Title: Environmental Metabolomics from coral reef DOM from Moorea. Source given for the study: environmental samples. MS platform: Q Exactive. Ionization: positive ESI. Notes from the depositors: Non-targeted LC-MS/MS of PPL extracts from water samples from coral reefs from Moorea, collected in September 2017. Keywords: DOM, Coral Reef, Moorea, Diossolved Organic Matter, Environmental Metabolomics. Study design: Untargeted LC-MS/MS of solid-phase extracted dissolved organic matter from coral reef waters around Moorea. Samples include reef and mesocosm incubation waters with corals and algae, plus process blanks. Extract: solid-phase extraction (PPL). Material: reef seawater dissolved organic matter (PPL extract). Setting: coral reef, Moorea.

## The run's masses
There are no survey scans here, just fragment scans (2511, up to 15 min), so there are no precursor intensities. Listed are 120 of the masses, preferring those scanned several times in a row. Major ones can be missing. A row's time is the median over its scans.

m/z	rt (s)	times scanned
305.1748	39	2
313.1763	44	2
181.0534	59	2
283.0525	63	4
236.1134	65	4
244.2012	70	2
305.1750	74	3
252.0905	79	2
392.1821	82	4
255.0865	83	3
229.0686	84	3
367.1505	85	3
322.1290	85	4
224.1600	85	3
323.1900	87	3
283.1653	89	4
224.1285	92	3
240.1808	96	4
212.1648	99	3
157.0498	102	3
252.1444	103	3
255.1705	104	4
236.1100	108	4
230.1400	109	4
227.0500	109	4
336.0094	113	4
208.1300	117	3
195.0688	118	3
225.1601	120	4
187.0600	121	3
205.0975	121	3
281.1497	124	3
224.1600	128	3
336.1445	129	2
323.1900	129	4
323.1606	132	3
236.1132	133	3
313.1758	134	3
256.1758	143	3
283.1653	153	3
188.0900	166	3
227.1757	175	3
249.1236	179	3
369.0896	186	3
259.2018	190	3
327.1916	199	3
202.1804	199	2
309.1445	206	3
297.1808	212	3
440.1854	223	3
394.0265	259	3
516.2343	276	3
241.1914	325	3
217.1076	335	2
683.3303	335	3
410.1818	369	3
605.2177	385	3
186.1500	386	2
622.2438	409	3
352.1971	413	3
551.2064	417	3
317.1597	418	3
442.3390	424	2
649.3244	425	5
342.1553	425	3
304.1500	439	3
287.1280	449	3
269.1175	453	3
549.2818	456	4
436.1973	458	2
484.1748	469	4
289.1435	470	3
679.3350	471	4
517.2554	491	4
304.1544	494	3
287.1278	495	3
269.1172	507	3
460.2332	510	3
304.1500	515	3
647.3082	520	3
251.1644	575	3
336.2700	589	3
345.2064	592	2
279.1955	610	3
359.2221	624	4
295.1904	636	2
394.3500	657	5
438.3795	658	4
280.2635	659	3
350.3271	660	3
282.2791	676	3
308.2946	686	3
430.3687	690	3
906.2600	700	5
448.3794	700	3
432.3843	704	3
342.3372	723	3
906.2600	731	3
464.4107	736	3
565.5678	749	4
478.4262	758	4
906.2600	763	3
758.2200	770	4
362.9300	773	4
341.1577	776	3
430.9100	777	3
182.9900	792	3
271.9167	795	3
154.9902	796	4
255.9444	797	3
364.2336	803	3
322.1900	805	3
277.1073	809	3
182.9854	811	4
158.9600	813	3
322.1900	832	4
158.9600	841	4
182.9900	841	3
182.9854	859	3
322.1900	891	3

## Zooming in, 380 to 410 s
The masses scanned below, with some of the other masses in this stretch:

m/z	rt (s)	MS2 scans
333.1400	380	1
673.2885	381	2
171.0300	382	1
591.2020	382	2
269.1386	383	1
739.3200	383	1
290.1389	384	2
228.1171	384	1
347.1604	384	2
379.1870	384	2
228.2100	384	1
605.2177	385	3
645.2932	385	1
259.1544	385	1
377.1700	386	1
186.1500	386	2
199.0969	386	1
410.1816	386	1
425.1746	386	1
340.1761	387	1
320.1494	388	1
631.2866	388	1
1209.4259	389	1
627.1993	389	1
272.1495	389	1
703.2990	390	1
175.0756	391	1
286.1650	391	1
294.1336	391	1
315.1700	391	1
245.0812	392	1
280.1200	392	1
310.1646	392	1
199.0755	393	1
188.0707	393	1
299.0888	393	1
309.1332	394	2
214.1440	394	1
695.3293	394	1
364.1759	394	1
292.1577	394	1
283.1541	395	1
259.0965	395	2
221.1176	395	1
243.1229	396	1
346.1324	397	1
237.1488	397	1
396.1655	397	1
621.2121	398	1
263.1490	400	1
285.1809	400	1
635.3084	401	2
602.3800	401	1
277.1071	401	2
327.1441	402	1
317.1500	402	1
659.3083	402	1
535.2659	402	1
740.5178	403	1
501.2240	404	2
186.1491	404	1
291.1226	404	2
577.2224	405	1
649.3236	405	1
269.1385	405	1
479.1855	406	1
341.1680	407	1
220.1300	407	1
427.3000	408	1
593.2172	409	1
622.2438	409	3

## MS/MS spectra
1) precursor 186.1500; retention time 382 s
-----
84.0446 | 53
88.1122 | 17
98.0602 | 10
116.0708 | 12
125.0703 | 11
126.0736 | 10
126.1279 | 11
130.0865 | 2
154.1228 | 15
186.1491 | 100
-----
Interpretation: Ion C10H20NO2+, likely [M+H]+ of C10H19NO2; structure open.
Peak assignments: m/z 84.0446 C4H6NO+; m/z 88.1122 C5H14N+ (C5H6O2 lost); m/z 98.0602 C5H8NO+ (C5H12O lost); m/z 116.0708 C5H10NO2+ (C5H10 lost); m/z 126.1279 C8H16N+ (C2H4O2 lost); m/z 154.1228 C9H16NO+ (CH4O lost); m/z 186.1491 precursor

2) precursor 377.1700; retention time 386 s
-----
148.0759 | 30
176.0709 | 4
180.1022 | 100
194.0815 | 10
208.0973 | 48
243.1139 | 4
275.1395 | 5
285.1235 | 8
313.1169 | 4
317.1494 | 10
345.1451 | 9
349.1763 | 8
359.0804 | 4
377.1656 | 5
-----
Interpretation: Formula candidates: C19H25N2O6+, score 0.08. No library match.

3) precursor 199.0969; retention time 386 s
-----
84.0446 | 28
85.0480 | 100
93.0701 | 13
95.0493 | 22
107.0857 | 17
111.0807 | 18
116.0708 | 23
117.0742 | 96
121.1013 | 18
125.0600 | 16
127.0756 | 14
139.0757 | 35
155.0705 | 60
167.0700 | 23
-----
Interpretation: Ion formula probably C10H15O4+.
Peak assignments: m/z 93.0701 C7H9+; m/z 95.0493 C6H7O+; m/z 107.0857 C8H11+ (C2H4O4 lost); m/z 111.0807 C7H11O+ (C3H4O3 lost); m/z 121.1013 C9H13+ (CH2O4 lost); m/z 125.0600 C7H9O2+ (C3H6O2 lost); m/z 127.0756 C7H11O2+ (C3H4O2 lost); m/z 139.0757 C8H11O2+ (C2H4O2 lost); m/z 155.0705 C8H11O3+ (C2H4O lost); m/z 167.0700 C9H11O3+ (CH4O lost)

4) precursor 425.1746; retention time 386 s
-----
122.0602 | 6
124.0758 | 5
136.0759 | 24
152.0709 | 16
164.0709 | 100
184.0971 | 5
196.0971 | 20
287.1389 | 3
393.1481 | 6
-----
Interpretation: Formula candidates: C20H29N2O6S+, score 0.74. The first would be C20H28N2O6S as [M+H]+. Under C20H29N2O6S+: assigned product ions: 393.1481 C19H25N2O5S+, 196.0971 C10H14NO3+, 184.0971 C9H14NO3+, 164.0709 C9H10NO2+, 152.0709 C8H10NO2+, 136.0759 C8H10NO+, 124.0758 C7H10NO+, 122.0602 C7H8NO+. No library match.

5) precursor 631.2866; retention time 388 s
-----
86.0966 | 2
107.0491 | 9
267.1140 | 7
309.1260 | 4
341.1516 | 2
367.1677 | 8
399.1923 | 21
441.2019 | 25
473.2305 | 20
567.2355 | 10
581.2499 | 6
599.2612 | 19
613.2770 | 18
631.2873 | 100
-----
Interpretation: Ion formula probably C32H43N2O11+.
Peak assignments: m/z 86.0966 C5H12N+; m/z 107.0491 C7H7O+; m/z 267.1140 C16H15N2O2+; m/z 399.1923 C22H27N2O5+; m/z 441.2019 C24H29N2O6+; m/z 473.2305 C25H33N2O7+; m/z 567.2355 C30H35N2O9+; m/z 581.2499 C31H37N2O9+; m/z 599.2612 C31H39N2O10+ (CH4O lost); m/z 613.2770 C32H41N2O10+ (H2O lost); m/z 631.2873 precursor

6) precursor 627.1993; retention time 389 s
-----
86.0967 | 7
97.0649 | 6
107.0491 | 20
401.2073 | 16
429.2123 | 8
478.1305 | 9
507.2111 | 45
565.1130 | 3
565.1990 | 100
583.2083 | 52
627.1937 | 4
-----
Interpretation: Losses from the precursor: CO2 to 583.2083. By mass alone: 107.0491 C7H7O+, 97.0649 C6H9O+, 86.0967 C5H12N+. No formula scored well. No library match.

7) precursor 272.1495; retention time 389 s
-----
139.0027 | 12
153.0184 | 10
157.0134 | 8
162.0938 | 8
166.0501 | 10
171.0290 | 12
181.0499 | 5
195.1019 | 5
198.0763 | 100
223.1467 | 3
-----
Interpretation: Ion formula probably C13H22NO5+.
Peak assignments: m/z 157.0134 C6H5O5+; m/z 171.0290 C7H7O5+; m/z 195.1019 C11H15O3+ (C2H7NO2 lost); m/z 198.0763 C9H12NO4+ (C4H10O lost)

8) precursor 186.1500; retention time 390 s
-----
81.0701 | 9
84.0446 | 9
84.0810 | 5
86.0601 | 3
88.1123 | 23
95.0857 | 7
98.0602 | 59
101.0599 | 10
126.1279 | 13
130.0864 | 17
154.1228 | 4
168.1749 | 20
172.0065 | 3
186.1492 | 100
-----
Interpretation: Ion C10H20NO2+, likely [M+H]+ of C10H19NO2; structure open.
Peak assignments: m/z 81.0701 C6H9+; m/z 84.0446 C4H6NO+; m/z 84.0810 C5H10N+; m/z 86.0601 C4H8NO+; m/z 88.1123 C5H14N+ (C5H6O2 lost); m/z 95.0857 C7H11+ (C3H9NO2 lost); m/z 98.0602 C5H8NO+ (C5H12O lost); m/z 101.0599 C5H9O2+ (C5H11N lost); m/z 126.1279 C8H16N+ (C2H4O2 lost); m/z 130.0864 C6H12NO2+ (C4H8 lost); m/z 154.1228 C9H16NO+ (CH4O lost); m/z 186.1492 precursor

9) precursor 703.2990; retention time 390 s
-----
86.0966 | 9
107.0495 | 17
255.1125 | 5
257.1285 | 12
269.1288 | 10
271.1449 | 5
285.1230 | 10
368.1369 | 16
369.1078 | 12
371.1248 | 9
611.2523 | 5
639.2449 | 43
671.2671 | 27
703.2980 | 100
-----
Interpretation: By mass alone: 107.0495 C7H7O+, 86.0966 C5H12N+. Possible markers: 86.0966 (leucine or isoleucine immonium). No formula scored well. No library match.

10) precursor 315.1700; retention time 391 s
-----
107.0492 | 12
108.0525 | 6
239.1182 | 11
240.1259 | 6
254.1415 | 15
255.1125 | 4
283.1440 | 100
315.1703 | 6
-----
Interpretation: Ion formula probably C18H23N2O3+.
Peak assignments: m/z 107.0492 C7H7O+; m/z 239.1182 C15H15N2O+ (C3H8O2 lost); m/z 254.1415 C16H18N2O+•; m/z 283.1440 C17H19N2O2+ (CH4O lost); m/z 315.1703 precursor

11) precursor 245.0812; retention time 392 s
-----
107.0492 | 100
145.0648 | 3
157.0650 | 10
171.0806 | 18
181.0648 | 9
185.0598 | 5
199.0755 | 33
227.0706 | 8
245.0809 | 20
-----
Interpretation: Composition C14H13O4+; not identified further.
Peak assignments: m/z 107.0492 C7H7O+; m/z 157.0650 C11H9O+ (C3H4O3 lost); m/z 171.0806 C12H11O+ (C2H2O3 lost); m/z 181.0648 C13H9O+ (CH2O2 + H2O lost); m/z 185.0598 C12H9O2+ (C2H4O2 lost); m/z 199.0755 C13H11O2+ (CH2O2 lost); m/z 227.0706 C14H11O3+ (H2O lost); m/z 245.0809 precursor

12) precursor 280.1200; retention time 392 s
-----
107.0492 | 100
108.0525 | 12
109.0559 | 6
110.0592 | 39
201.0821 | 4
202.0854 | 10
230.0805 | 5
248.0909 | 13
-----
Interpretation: By mass alone: 107.0492 C7H7O+. No formula scored well. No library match.

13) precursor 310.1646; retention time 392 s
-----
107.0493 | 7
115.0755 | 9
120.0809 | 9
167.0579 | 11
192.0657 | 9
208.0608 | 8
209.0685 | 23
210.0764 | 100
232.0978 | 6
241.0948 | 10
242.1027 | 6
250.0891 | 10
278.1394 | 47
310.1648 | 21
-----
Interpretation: Ion formula probably C16H24NO5+.
Peak assignments: m/z 107.0493 C7H7O+; m/z 115.0755 C6H11O2+; m/z 120.0809 C8H10N+; m/z 167.0579 C8H9NO3+•; m/z 192.0657 C10H10NO3+; m/z 208.0608 C10H10NO4+; m/z 209.0685 C10H11NO4+•; m/z 210.0764 C10H12NO4+; m/z 232.0978 C13H14NO3+; m/z 241.0948 C11H15NO5+•; m/z 242.1027 C11H16NO5+ (C5H8 lost); m/z 278.1394 C15H20NO4+ (CH4O lost); m/z 310.1648 precursor

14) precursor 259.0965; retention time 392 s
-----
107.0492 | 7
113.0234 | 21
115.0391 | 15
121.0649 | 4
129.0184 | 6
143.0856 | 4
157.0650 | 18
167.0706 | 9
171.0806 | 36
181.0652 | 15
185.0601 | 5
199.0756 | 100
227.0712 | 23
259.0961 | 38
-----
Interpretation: Composition C15H15O4+; not identified further.
Peak assignments: m/z 107.0492 C7H7O+; m/z 113.0234 C5H5O3+; m/z 115.0391 C5H7O3+; m/z 129.0184 C5H5O4+; m/z 143.0856 C11H11+; m/z 157.0650 C11H9O+; m/z 167.0706 C9H11O3+ (C6H4O lost); m/z 171.0806 C12H11O+ (C3H4O3 lost); m/z 181.0652 C13H9O+ (C2H6O3 lost); m/z 185.0601 C12H9O2+ (C3H6O2 lost); m/z 199.0756 C13H11O2+ (C2H4O2 lost); m/z 227.0712 C14H11O3+ (CH4O lost); m/z 259.0961 precursor

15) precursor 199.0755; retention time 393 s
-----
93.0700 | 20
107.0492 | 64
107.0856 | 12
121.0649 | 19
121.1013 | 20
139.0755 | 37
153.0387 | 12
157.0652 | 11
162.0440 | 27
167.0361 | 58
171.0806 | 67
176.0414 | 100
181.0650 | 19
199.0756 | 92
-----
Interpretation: Ion formula probably C13H11O2+.

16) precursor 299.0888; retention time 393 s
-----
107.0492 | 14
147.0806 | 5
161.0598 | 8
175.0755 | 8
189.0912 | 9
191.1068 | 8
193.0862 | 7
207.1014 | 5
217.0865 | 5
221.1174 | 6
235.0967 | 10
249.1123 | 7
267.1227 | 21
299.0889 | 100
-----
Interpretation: Ion C15H16NaO5+, likely [M+Na]+ of C15H16O5; structure open. Another ion of the same compound would help confirm this.
Peak assignments: m/z 107.0492 C7H7O+; m/z 147.0806 C10H11O+; m/z 161.0598 C10H9O2+; m/z 175.0755 C11H11O2+; m/z 189.0912 C12H13O2+; m/z 191.1068 C12H15O2+; m/z 193.0862 C11H13O3+; m/z 207.1014 C12H15O3+ (C3HNaO2 lost); m/z 217.0865 C13H13O3+ (C2H3NaO2 lost); m/z 235.0967 C13H15O4+ (C2HNaO lost); m/z 299.0889 precursor

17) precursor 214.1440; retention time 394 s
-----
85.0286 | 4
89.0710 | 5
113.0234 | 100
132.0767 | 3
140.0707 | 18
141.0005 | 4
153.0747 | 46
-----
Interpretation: Ion C11H20NO3+, likely [M+H]+ of C11H19NO3; structure open.
Peak assignments: m/z 113.0234 C5H5O3+; m/z 140.0707 C7H10NO2+ (C4H10O lost)

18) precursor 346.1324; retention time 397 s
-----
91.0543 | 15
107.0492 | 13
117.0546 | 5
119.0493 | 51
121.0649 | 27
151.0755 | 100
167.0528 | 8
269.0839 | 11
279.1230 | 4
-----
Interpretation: Ion formula probably C15H24NO6S+. Class: Carboxylic acids and derivatives.
Peak assignments: m/z 91.0543 C7H7+; m/z 107.0492 C7H7O+; m/z 117.0546 C5H9O3+; m/z 119.0493 C8H7O+; m/z 121.0649 C8H9O+; m/z 151.0755 C9H11O2+; m/z 167.0528 C9H11OS+; m/z 269.0839 C13H17O4S+ (C2H7NO2 lost); m/z 279.1230 C15H19O5+

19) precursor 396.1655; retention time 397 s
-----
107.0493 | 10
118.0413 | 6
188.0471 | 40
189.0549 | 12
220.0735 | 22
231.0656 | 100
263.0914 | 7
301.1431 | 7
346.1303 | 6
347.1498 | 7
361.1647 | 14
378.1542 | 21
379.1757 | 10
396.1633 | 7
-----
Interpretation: Composition C19H26NO8+; not identified further.
Peak assignments: m/z 107.0493 C7H7O+; m/z 188.0471 C11H8O3+•; m/z 189.0549 C11H9O3+; m/z 220.0735 C12H12O4+•; m/z 231.0656 C13H11O4+; m/z 263.0914 C14H15O5+; m/z 301.1431 C18H21O4+ (CH5NO4 lost); m/z 346.1303 C18H20NO6+; m/z 378.1542 C19H24NO7+ (H2O lost); m/z 396.1633 precursor

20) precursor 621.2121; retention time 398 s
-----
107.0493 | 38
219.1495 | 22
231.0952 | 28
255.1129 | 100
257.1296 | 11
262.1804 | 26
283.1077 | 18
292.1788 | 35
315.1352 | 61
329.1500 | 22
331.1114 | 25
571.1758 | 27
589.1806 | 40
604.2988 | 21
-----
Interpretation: By mass alone: 107.0493 C7H7O+. No formula scored well. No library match.

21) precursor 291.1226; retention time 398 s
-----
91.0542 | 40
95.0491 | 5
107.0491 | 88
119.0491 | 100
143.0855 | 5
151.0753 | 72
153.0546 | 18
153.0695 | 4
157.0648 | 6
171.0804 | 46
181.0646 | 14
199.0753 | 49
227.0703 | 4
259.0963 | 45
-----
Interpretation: Composition C16H19O5+; not identified further.
Peak assignments: m/z 91.0542 C7H7+; m/z 95.0491 C6H7O+; m/z 107.0491 C7H7O+; m/z 119.0491 C8H7O+; m/z 143.0855 C11H11+; m/z 151.0753 C9H11O2+; m/z 153.0546 C8H9O3+; m/z 157.0648 C11H9O+; m/z 171.0804 C12H11O+; m/z 181.0646 C13H9O+; m/z 199.0753 C13H11O2+ (C3H8O3 lost); m/z 227.0703 C14H11O3+; m/z 259.0963 C15H15O4+ (CH4O lost)

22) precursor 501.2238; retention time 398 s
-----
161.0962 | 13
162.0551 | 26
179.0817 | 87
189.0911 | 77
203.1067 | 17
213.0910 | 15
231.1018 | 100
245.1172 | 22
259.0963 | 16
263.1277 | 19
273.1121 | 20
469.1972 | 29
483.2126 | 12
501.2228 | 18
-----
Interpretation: Ion C26H33N2O8+, likely [M+H]+ of C26H32N2O8; structure open.
Peak assignments: m/z 161.0962 C11H13O+; m/z 162.0551 C9H8NO2+; m/z 179.0817 C9H11N2O2+; m/z 189.0911 C12H13O2+; m/z 203.1067 C13H15O2+; m/z 213.0910 C14H13O2+; m/z 231.1018 C14H15O3+; m/z 245.1172 C15H17O3+; m/z 259.0963 C15H15O4+; m/z 263.1277 C15H19O4+; m/z 273.1121 C16H17O4+; m/z 469.1972 C25H29N2O7+ (CH4O lost); m/z 483.2126 C26H31N2O7+ (H2O lost); m/z 501.2228 precursor

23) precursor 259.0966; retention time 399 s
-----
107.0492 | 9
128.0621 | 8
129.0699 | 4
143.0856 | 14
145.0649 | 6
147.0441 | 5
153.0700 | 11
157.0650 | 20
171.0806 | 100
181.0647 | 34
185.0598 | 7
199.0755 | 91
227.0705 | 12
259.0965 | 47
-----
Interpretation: Composition C15H15O4+; not identified further.
Peak assignments: m/z 107.0492 C7H7O+; m/z 143.0856 C11H11+; m/z 145.0649 C10H9O+; m/z 147.0441 C9H7O2+; m/z 153.0700 C12H9+; m/z 157.0650 C11H9O+; m/z 171.0806 C12H11O+ (C3H4O3 lost); m/z 181.0647 C13H9O+ (C2H6O3 lost); m/z 185.0598 C12H9O2+ (C3H6O2 lost); m/z 199.0755 C13H11O2+ (C2H4O2 lost); m/z 227.0705 C14H11O3+ (CH4O lost); m/z 259.0965 precursor

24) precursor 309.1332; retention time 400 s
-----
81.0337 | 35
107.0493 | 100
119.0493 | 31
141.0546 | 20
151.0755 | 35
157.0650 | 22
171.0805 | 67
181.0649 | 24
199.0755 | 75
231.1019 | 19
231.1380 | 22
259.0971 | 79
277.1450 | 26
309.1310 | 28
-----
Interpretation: Ion C16H21O6+, likely [M+H]+ of C16H20O6; structure open.
Peak assignments: m/z 81.0337 C5H5O+; m/z 107.0493 C7H7O+; m/z 119.0493 C8H7O+; m/z 141.0546 C7H9O3+; m/z 151.0755 C9H11O2+; m/z 157.0650 C11H9O+; m/z 171.0805 C12H11O+; m/z 181.0649 C13H9O+; m/z 199.0755 C13H11O2+; m/z 231.1019 C14H15O3+ (C2H6O3 lost); m/z 231.1380 C15H19O2+ (CH2O4 lost); m/z 259.0971 C15H15O4+; m/z 309.1310 precursor

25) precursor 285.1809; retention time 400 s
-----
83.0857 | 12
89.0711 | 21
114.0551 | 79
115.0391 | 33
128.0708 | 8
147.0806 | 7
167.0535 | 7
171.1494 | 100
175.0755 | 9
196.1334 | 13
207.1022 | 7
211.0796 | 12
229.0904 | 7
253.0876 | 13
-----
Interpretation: Ion formula probably C14H25N2O4+. This scan alone may not settle the call.
Peak assignments: m/z 83.0857 C6H11+; m/z 89.0711 C3H9N2O+; m/z 114.0551 C5H8NO2+; m/z 115.0391 C5H7O3+; m/z 128.0708 C6H10NO2+; m/z 147.0806 C10H11O+; m/z 171.1494 C9H19N2O+; m/z 175.0755 C11H11O2+; m/z 196.1334 C11H18NO2+ (C3H7NO2 lost); m/z 207.1022 C12H15O3+

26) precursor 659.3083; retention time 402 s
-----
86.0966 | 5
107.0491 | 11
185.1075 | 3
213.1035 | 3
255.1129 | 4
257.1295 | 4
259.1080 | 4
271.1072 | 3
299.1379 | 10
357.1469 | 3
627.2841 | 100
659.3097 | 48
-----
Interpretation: Losses from the precursor: CH4O to 627.2841. By mass alone: 107.0491 C7H7O+. No formula scored well. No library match.

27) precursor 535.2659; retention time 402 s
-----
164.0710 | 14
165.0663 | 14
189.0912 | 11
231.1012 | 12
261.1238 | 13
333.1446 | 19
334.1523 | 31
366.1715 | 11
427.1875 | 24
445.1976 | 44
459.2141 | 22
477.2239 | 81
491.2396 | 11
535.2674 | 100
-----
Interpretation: No formula scored well. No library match.

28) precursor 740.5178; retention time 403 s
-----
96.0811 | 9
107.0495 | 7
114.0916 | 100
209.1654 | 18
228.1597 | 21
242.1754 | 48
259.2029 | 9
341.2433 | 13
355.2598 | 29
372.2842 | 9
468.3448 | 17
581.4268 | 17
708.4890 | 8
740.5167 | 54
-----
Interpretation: [M+H]+ of C38H69N5O9; a weak lead is COC(=O)CCCCCNC(=O)CCCCCNC(=O)CCCCCNC(=O)CCCCCNC(=O)CCCCCNC(=O)CCCCC(=O)OC or something close to it. Class: Fatty Acyls.
Peak assignments: m/z 96.0811 C6H10N+; m/z 107.0495 C7H7O+; m/z 114.0916 C6H12NO+; m/z 209.1654 C12H21N2O+; m/z 228.1597 C12H22NO3+; m/z 242.1754 C13H24NO3+; m/z 259.2029 C13H27N2O3+; m/z 341.2433 C18H33N2O4+; m/z 355.2598 C19H35N2O4+; m/z 468.3448 C25H46N3O5+; m/z 581.4268 C31H57N4O6+; m/z 708.4890 C37H66N5O8+ (CH4O lost); m/z 740.5167 precursor
Candidates for C38H69N5O9 [M+H]+, with the chance of each: COC(=O)CCCCCNC(=O)CCCCCNC(=O)CCCCCNC(=O)CCCCCNC(=O)CCCCCNC(=O)CCCCC(=O)OC, p=41%; something else, p=59%

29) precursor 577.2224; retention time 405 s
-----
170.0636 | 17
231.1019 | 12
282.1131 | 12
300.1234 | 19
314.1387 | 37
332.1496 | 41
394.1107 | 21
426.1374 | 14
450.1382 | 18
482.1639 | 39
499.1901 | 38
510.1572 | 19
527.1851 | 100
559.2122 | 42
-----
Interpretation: Losses from the precursor: H2O to 559.2122. No formula scored well. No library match.

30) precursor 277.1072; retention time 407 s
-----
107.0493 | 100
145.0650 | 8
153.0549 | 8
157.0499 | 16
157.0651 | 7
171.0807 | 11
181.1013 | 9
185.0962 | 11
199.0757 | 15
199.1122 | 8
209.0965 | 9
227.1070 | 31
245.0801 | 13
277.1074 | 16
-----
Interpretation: Ion C15H17O5+, likely [M+H]+ of C15H16O5; structure open.
Peak assignments: m/z 107.0493 C7H7O+; m/z 145.0650 C10H9O+; m/z 153.0549 C8H9O3+; m/z 157.0499 C7H9O4+; m/z 157.0651 C11H9O+; m/z 171.0807 C12H11O+; m/z 181.1013 C14H13+ (CH4O5 lost); m/z 185.0962 C13H13O+ (C2H4O4 lost); m/z 199.0757 C13H11O2+ (C2H6O3 lost); m/z 199.1122 C14H15O+ (CH2O4 lost); m/z 277.1074 precursor

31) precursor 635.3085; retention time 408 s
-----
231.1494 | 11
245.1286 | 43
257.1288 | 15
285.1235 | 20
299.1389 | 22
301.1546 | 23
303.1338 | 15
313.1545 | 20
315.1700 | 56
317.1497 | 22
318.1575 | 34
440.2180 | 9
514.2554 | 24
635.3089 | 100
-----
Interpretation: Composition C34H43N4O8+; not identified further. Class: Tetrapyrroles and derivatives.
Peak assignments: m/z 231.1494 C14H19N2O+; m/z 245.1286 C14H17N2O2+; m/z 257.1288 C15H17N2O2+; m/z 285.1235 C16H17N2O3+; m/z 299.1389 C17H19N2O3+; m/z 301.1546 C17H21N2O3+; m/z 303.1338 C16H19N2O4+; m/z 313.1545 C18H21N2O3+; m/z 315.1700 C18H23N2O3+; m/z 317.1497 C17H21N2O4+; m/z 318.1575 C17H22N2O4+•; m/z 440.2180 C24H30N3O5+; m/z 514.2554 C27H36N3O7+; m/z 635.3089 precursor

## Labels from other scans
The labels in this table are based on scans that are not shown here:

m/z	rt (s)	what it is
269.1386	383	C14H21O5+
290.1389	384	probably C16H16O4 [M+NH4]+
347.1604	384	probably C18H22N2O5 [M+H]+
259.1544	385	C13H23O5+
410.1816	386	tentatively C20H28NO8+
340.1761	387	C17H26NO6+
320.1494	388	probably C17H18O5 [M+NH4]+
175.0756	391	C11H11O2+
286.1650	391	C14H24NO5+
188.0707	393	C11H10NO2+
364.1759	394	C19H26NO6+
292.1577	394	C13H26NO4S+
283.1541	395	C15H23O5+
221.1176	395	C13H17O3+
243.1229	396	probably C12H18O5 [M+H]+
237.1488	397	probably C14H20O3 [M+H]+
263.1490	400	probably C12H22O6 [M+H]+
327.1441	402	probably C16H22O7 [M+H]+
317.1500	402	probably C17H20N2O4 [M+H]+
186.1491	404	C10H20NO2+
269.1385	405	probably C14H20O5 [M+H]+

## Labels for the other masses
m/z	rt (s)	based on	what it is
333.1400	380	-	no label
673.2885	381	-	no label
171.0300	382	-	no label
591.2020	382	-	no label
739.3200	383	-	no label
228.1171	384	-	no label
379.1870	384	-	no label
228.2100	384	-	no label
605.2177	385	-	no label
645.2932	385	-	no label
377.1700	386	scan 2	no label
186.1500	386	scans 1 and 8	probably C10H19NO2 [M+H]+
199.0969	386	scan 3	tentatively C10H15O4+
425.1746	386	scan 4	no label
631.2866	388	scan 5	tentatively C32H43N2O11+
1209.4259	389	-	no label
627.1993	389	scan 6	no label
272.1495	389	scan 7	tentatively C13H22NO5+
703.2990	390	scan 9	no label
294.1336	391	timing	probably [M+NH4]+ of the molecule that gives 299.0888 (C15H16O5)
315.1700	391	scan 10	tentatively C18H23N2O3+
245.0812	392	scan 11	C14H13O4+
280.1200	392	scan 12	no label
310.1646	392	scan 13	tentatively C16H24NO5+
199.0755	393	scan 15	tentatively C13H11O2+
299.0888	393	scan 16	probably C15H16O5 [M+Na]+
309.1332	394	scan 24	probably C16H20O6 [M+H]+
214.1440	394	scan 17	probably C11H19NO3 [M+H]+
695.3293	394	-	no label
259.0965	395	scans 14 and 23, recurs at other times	C15H15O4+ (perhaps background, or a peak's tail)
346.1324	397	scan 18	tentatively C15H24NO6S+
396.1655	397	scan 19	C19H26NO8+
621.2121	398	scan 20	no label
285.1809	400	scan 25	tentatively C14H25N2O4+
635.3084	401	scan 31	C34H43N4O8+
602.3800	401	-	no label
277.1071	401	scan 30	probably C15H16O5 [M+H]+
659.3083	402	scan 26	no label
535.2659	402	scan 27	no label
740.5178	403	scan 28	tentatively COC(=O)CCCCCNC(=O)CCCCCNC(=O)CCCCCNC(=O)CCCCCNC(=O)CCCCCNC(=O)CCCCC(=O)OC or an isomer, C38H69N5O9 [M+H]+, usually a lab contaminant
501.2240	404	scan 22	probably C26H32N2O8 [M+H]+
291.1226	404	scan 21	C16H19O5+
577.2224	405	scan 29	no label
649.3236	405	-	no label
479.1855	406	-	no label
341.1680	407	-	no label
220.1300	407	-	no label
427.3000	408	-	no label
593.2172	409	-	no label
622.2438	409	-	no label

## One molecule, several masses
- At 393 s, 2 masses probably come from one molecule, C15H16O5: 299.0888 [M+Na]+ and 294.1336 [M+NH4]+.